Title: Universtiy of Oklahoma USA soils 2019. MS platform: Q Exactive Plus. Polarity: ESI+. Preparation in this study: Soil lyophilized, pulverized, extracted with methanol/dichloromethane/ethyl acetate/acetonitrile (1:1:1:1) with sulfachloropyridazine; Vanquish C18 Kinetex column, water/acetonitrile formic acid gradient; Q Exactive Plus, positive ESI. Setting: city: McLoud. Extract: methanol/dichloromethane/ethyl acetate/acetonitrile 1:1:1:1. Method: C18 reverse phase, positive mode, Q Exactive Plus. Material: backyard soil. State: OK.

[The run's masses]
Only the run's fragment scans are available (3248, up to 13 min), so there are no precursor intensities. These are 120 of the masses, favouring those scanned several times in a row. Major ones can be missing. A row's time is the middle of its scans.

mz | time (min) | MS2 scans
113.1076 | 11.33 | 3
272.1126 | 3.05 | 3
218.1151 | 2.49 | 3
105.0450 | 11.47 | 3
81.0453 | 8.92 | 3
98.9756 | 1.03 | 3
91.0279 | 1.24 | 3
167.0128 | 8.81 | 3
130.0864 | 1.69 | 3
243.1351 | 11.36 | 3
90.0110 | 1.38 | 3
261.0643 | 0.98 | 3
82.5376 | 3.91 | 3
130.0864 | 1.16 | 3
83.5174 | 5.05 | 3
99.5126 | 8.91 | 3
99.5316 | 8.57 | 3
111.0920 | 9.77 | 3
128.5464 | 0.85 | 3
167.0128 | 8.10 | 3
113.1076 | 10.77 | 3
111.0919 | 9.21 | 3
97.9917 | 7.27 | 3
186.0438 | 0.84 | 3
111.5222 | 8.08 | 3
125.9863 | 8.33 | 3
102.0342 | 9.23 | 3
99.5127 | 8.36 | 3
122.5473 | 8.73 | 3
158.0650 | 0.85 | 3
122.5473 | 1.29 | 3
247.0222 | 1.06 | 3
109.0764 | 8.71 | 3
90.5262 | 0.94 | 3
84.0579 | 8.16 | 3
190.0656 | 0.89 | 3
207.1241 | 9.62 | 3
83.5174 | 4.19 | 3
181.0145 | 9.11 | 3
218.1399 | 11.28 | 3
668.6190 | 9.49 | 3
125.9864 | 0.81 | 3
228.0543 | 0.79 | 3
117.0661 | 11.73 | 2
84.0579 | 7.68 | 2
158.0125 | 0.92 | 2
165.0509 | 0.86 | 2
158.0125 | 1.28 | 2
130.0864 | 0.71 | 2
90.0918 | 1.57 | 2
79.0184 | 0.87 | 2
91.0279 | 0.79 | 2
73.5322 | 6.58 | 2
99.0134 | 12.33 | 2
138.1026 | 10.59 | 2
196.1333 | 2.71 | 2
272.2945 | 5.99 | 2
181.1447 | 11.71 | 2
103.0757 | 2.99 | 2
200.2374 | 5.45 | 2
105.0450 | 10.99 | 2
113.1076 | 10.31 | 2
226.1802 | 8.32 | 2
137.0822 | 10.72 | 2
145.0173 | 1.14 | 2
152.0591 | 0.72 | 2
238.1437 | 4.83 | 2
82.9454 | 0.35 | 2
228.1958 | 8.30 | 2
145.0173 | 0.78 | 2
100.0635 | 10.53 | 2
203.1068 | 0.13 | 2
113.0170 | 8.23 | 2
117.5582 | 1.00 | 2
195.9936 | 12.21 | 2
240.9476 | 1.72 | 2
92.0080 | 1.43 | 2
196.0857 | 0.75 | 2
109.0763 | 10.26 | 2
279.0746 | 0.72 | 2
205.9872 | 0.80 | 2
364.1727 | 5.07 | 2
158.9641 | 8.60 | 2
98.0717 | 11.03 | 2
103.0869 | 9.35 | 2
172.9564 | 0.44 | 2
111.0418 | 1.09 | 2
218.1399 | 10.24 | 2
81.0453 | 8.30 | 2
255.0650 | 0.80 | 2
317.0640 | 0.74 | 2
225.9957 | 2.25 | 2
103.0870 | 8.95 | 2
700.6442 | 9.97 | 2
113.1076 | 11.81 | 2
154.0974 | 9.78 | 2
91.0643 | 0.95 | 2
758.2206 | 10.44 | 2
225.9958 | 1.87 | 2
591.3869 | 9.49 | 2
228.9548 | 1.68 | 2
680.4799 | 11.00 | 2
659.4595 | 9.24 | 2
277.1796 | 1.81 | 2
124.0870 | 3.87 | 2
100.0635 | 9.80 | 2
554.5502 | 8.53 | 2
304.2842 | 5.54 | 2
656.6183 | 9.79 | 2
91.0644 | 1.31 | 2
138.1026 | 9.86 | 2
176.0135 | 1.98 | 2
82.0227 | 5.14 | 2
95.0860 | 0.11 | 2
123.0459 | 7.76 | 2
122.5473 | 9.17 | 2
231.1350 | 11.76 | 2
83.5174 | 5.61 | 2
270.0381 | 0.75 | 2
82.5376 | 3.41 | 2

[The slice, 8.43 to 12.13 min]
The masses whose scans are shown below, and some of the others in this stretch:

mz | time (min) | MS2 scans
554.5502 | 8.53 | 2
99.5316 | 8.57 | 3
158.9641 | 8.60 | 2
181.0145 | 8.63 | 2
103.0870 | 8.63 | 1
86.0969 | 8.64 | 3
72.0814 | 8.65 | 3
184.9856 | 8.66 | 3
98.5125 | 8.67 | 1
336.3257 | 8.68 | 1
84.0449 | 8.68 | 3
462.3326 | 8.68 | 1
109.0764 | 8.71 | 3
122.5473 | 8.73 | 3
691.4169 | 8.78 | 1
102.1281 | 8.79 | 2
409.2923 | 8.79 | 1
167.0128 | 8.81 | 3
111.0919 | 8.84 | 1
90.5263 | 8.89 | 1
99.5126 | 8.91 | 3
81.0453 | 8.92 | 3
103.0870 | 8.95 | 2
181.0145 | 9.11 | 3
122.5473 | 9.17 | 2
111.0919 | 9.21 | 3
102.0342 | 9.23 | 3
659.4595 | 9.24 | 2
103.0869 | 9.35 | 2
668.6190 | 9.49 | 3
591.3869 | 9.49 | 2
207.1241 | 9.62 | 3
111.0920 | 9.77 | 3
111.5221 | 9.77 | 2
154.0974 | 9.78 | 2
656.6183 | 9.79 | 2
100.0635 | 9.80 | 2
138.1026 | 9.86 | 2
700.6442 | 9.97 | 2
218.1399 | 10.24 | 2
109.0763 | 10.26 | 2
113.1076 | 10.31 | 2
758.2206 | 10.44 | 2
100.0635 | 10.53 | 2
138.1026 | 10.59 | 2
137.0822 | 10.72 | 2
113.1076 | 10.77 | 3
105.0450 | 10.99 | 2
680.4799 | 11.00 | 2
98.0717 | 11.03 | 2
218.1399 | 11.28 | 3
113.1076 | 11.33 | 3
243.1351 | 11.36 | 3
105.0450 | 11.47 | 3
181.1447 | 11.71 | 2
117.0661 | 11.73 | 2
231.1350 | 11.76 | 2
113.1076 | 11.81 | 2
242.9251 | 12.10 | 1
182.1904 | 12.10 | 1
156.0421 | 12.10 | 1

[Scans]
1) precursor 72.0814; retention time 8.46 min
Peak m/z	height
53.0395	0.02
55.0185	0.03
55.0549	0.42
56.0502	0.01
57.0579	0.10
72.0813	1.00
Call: Tentative composition C4H10N+. Estimated probability 0.87.
Fragment ions:
  55.0549 C4H7+ loss of NH3
  72.0813 C4H10N+ precursor

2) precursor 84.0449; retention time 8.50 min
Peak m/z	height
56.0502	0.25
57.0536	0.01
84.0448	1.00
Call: Tentative composition C4H6NO+. Estimated probability 0.71.
Fragment ions:
  56.0502 C3H6N+ loss of CO
  84.0448 C4H6NO+ precursor

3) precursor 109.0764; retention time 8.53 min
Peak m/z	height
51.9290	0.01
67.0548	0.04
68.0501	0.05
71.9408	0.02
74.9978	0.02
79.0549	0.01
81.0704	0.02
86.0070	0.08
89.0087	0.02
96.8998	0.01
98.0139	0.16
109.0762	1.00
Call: Likely formula C6H8N2 ([M+H]+, ion C6H9N2+).

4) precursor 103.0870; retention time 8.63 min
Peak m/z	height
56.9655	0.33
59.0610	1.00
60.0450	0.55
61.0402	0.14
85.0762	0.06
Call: Likely formula C4H10N2O ([M+H]+, ion C4H11N2O+). Estimated probability 0.84.
Possible structures for C4H10N2O [M+H]+ (probability):
  2,5-dimethyl-1,3,4-oxadiazolidine, CC1NNC(C)O1 7%
  N',N'-dimethylacetohydrazide, CC(=O)NN(C)C 4%
  not listed 89%
Fragment ions:
  59.0610 C2H7N2+ loss of C2H4O
  60.0450 C2H6NO+ loss of C2H5N
  85.0762 C4H9N2+ loss of H2O

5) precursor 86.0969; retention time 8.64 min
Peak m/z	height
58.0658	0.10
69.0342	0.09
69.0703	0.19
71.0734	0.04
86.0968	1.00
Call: Likely formula C5H11N ([M+H]+, ion C5H12N+). Estimated probability 0.90.
Possible structures for C5H11N [M+H]+ (probability):
  Piperidine, C1CCNCC1 20%
  3-methylbutan-1-imine, CC(C)CC=N 10%
  2-methylbutan-1-imine, CCC(C)C=N 4%
  not listed 66%
Fragment ions:
  58.0658 C3H8N+ loss of C2H4
  69.0703 C5H9+ loss of NH3
  86.0968 C5H12N+ precursor

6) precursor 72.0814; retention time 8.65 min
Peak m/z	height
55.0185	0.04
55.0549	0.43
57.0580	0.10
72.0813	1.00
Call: Tentative composition C4H10N+. Estimated probability 0.87.
Fragment ions:
  55.0549 C4H7+ loss of NH3
  72.0813 C4H10N+ precursor

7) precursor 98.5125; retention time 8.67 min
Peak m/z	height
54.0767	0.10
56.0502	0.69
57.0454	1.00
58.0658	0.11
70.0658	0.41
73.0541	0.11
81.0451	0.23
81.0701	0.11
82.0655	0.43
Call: No confident formula. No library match.

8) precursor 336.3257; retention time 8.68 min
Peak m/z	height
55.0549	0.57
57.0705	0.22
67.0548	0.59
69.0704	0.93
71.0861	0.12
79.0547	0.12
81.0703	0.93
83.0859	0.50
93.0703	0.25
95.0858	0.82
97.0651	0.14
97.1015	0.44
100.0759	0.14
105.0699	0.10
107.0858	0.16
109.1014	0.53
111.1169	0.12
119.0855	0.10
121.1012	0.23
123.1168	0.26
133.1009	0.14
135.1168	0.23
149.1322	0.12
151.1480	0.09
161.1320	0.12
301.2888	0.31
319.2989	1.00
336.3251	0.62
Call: A weak lead: FA 22:2 amide, C22H41NO, [M+H]+. Estimated probability 0.53.
Fragment ions:
  55.0549 C4H7+
  57.0705 C4H9+
  67.0548 C5H7+
  69.0704 C5H9+
  71.0861 C5H11+
  79.0547 C6H7+
  81.0703 C6H9+
  83.0859 C6H11+
  93.0703 C7H9+
  95.0858 C7H11+
  97.0651 C6H9O+
  97.1015 C7H13+
  100.0759 C5H10NO+
  105.0699 C8H9+
  107.0858 C8H11+
  109.1014 C8H13+
  111.1169 C8H15+
  119.0855 C9H11+
  121.1012 C9H13+
  123.1168 C9H15+
  133.1009 C10H13+
  135.1168 C10H15+
  149.1322 C11H17+
  151.1480 C11H19+
  161.1320 C12H17+
  301.2888 C22H37+ loss of H2O + NH3
  319.2989 C22H39O+ loss of NH3
  336.3251 C22H42NO+ precursor

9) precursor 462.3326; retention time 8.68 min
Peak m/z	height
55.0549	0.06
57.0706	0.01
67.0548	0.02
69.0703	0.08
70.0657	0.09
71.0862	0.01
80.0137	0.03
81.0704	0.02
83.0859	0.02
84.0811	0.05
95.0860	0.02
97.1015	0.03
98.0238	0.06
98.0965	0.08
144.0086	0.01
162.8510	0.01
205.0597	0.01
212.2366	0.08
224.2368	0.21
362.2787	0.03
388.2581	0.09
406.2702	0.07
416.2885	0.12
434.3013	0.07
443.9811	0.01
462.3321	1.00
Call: Tentative composition C26H44N3O4+. Estimated probability 0.66.
Fragment ions:
  55.0549 C4H7+
  57.0706 C4H9+
  67.0548 C5H7+
  69.0703 C5H9+
  70.0657 C4H8N+
  71.0862 C5H11+
  80.0137 C4H2NO+
  81.0704 C6H9+
  83.0859 C6H11+
  84.0811 C5H10N+
  95.0860 C7H11+
  97.1015 C7H13+
  98.0238 C4H4NO2+
  98.0965 C6H12N+
  212.2366 C14H30N+
  224.2368 C15H30N+
  406.2702 C22H36N3O4+ loss of C4H8
  434.3013 C24H40N3O4+ loss of C2H4
  462.3321 C26H44N3O4+ precursor

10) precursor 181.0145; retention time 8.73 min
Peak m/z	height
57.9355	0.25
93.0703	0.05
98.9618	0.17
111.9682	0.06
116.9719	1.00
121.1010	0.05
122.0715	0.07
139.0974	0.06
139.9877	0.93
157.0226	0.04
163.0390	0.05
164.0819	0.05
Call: Likely inorganic or metal-containing ion. Estimated probability 0.80.

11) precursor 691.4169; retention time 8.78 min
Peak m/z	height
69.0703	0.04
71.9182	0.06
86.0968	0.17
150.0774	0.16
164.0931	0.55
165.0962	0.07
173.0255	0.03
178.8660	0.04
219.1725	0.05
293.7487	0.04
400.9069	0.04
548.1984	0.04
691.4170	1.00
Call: Low-mass fragments fit 86.0968 C5H12N+, 69.0703 C5H9+. No confident formula. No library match.

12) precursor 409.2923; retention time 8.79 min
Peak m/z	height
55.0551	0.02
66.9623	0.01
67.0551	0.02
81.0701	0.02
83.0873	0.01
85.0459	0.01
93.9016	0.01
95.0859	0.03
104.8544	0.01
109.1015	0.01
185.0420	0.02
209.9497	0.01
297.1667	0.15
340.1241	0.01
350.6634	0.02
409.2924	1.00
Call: Low-mass fragments fit 109.1015 C8H13+, 95.0859 C7H11+, 81.0701 C6H9+, 67.0551 C5H7+, 55.0551 C4H7+. Candidate ion formulas, none certain: C28H41S+, score 0.09. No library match.

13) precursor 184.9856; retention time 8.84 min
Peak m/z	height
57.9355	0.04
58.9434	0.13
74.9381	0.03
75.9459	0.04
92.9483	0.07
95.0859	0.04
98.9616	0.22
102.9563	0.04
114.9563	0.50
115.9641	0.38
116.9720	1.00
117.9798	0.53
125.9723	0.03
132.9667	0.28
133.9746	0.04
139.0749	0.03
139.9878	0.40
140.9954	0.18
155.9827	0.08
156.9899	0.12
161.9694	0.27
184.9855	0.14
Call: Likely inorganic or metal-containing ion. Estimated probability 0.80.

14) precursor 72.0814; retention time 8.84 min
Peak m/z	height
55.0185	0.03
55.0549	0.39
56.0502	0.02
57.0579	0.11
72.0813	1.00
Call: Tentative composition C4H10N+. Estimated probability 0.87.
Fragment ions:
  55.0549 C4H7+ loss of NH3
  56.0502 C3H6N+ loss of CH4
  72.0813 C4H10N+ precursor

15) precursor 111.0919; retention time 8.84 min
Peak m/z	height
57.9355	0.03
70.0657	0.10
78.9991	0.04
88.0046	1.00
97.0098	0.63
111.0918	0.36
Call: The ion is C6H11N2+. This scan alone may not settle the call. Much of the strong signal is not assigned to this ion.

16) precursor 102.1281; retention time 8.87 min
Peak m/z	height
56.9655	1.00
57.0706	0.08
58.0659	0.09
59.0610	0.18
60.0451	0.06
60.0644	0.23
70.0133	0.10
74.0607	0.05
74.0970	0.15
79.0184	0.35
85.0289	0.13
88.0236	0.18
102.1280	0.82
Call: Tentative composition C6H16N+. Much of the strong signal is not assigned to this ion.

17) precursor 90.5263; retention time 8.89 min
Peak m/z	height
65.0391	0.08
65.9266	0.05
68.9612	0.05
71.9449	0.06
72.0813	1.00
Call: No confident formula. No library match.

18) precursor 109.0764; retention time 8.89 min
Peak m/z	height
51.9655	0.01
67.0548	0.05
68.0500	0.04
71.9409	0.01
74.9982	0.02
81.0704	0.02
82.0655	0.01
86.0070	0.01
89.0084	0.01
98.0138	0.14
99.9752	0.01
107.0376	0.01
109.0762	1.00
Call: Likely formula C6H8N2 ([M+H]+, ion C6H9N2+).

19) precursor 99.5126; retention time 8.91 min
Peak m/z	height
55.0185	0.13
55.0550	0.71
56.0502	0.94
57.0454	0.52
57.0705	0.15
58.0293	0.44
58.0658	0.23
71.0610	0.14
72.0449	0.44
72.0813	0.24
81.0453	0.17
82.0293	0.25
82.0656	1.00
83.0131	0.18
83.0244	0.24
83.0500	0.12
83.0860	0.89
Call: No confident formula. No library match.

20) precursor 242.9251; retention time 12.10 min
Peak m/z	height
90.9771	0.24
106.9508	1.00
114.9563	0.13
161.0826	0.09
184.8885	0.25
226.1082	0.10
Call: Likely inorganic or metal-containing ion. Estimated probability 0.80.

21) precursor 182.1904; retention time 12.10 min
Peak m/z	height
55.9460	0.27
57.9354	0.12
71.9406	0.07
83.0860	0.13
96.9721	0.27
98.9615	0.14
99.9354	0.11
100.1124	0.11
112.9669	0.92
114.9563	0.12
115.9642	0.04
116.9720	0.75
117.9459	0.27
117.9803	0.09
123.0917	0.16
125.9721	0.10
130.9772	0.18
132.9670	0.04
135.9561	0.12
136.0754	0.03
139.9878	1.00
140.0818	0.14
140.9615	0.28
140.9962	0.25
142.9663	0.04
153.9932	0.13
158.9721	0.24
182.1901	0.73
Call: Tentative composition C12H24N+. Much of the strong signal is not assigned to this ion.

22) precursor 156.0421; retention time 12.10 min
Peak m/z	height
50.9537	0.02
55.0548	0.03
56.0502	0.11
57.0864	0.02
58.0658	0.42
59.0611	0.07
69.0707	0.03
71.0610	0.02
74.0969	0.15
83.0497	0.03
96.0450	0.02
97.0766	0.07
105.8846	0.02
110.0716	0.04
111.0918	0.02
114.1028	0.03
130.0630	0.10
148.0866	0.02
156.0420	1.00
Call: Tentative composition C5H11KNO2+. Estimated probability 0.53.
Possible structures for C5H11NO2 [M+K]+ (probability):
  5-aminopentanoate, NCCCCC(=O)O 16%
  not listed 84%
Fragment ions:
  55.0548 C4H7+
  56.0502 C3H6N+ loss of C2H5KO2
  58.0658 C3H8N+ loss of C2H3KO2
  69.0707 C5H9+ loss of H2KNO2
  83.0497 C5H7O+
  156.0420 C5H11KNO2+ precursor

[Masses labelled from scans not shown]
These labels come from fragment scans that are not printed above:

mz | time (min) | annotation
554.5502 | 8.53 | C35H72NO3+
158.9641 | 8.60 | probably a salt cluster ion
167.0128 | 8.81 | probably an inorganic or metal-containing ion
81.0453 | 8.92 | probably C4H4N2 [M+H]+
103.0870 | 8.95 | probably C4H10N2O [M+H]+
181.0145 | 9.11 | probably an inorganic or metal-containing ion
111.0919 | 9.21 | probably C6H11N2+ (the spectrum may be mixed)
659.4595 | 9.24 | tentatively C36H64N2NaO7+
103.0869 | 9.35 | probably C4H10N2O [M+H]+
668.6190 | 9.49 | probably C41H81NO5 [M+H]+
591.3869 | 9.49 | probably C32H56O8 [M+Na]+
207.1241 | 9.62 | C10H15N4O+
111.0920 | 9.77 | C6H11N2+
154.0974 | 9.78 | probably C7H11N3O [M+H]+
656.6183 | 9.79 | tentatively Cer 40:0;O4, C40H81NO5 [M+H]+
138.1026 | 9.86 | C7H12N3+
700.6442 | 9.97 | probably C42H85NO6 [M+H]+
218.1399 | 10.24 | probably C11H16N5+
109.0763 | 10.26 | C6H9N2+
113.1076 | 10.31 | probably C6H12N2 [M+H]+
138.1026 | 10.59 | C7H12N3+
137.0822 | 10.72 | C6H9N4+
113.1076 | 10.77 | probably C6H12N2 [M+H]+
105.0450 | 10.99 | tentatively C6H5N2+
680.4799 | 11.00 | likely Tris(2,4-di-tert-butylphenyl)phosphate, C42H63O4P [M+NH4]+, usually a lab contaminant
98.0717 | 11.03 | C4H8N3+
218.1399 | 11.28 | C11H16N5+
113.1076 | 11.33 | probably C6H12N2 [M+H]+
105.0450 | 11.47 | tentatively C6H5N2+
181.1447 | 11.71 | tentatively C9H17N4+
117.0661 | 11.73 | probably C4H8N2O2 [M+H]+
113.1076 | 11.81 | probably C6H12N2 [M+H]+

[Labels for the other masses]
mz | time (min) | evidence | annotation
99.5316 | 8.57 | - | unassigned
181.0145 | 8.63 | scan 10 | probably an inorganic or metal-containing ion
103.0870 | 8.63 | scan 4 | probably C4H10N2O [M+H]+
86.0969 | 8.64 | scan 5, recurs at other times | probably C5H11N [M+H]+ (perhaps background, or a peak's tail)
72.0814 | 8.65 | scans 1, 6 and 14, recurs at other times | tentatively C4H10N+ (perhaps background, or a peak's tail)
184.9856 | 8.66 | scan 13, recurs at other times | probably an inorganic or metal-containing ion (perhaps background, or a peak's tail)
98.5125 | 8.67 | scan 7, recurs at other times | unassigned (perhaps background, or a peak's tail)
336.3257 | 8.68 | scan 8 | tentatively FA 22:2 amide, C22H41NO [M+H]+, usually a lab contaminant
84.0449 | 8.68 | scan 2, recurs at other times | tentatively C4H6NO+ (perhaps background, or a peak's tail)
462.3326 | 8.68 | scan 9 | tentatively C26H44N3O4+
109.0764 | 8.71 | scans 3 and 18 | probably C6H8N2 [M+H]+
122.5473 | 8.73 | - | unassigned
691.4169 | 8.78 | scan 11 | unassigned
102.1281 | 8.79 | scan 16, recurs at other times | tentatively C6H16N+ (the spectrum may be mixed) (perhaps background, or a peak's tail)
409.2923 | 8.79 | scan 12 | unassigned
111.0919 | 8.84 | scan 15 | probably C6H11N2+ (the spectrum may be mixed)
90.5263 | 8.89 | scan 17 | unassigned
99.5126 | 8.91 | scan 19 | unassigned
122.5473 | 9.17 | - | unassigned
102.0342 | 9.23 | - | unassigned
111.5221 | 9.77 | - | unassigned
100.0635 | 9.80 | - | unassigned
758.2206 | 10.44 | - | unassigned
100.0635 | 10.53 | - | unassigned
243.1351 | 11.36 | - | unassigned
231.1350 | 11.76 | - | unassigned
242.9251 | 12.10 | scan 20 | probably an inorganic or metal-containing ion
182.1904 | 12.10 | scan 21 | tentatively C12H24N+ (the spectrum may be mixed)
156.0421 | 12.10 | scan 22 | tentatively C5H11KNO2+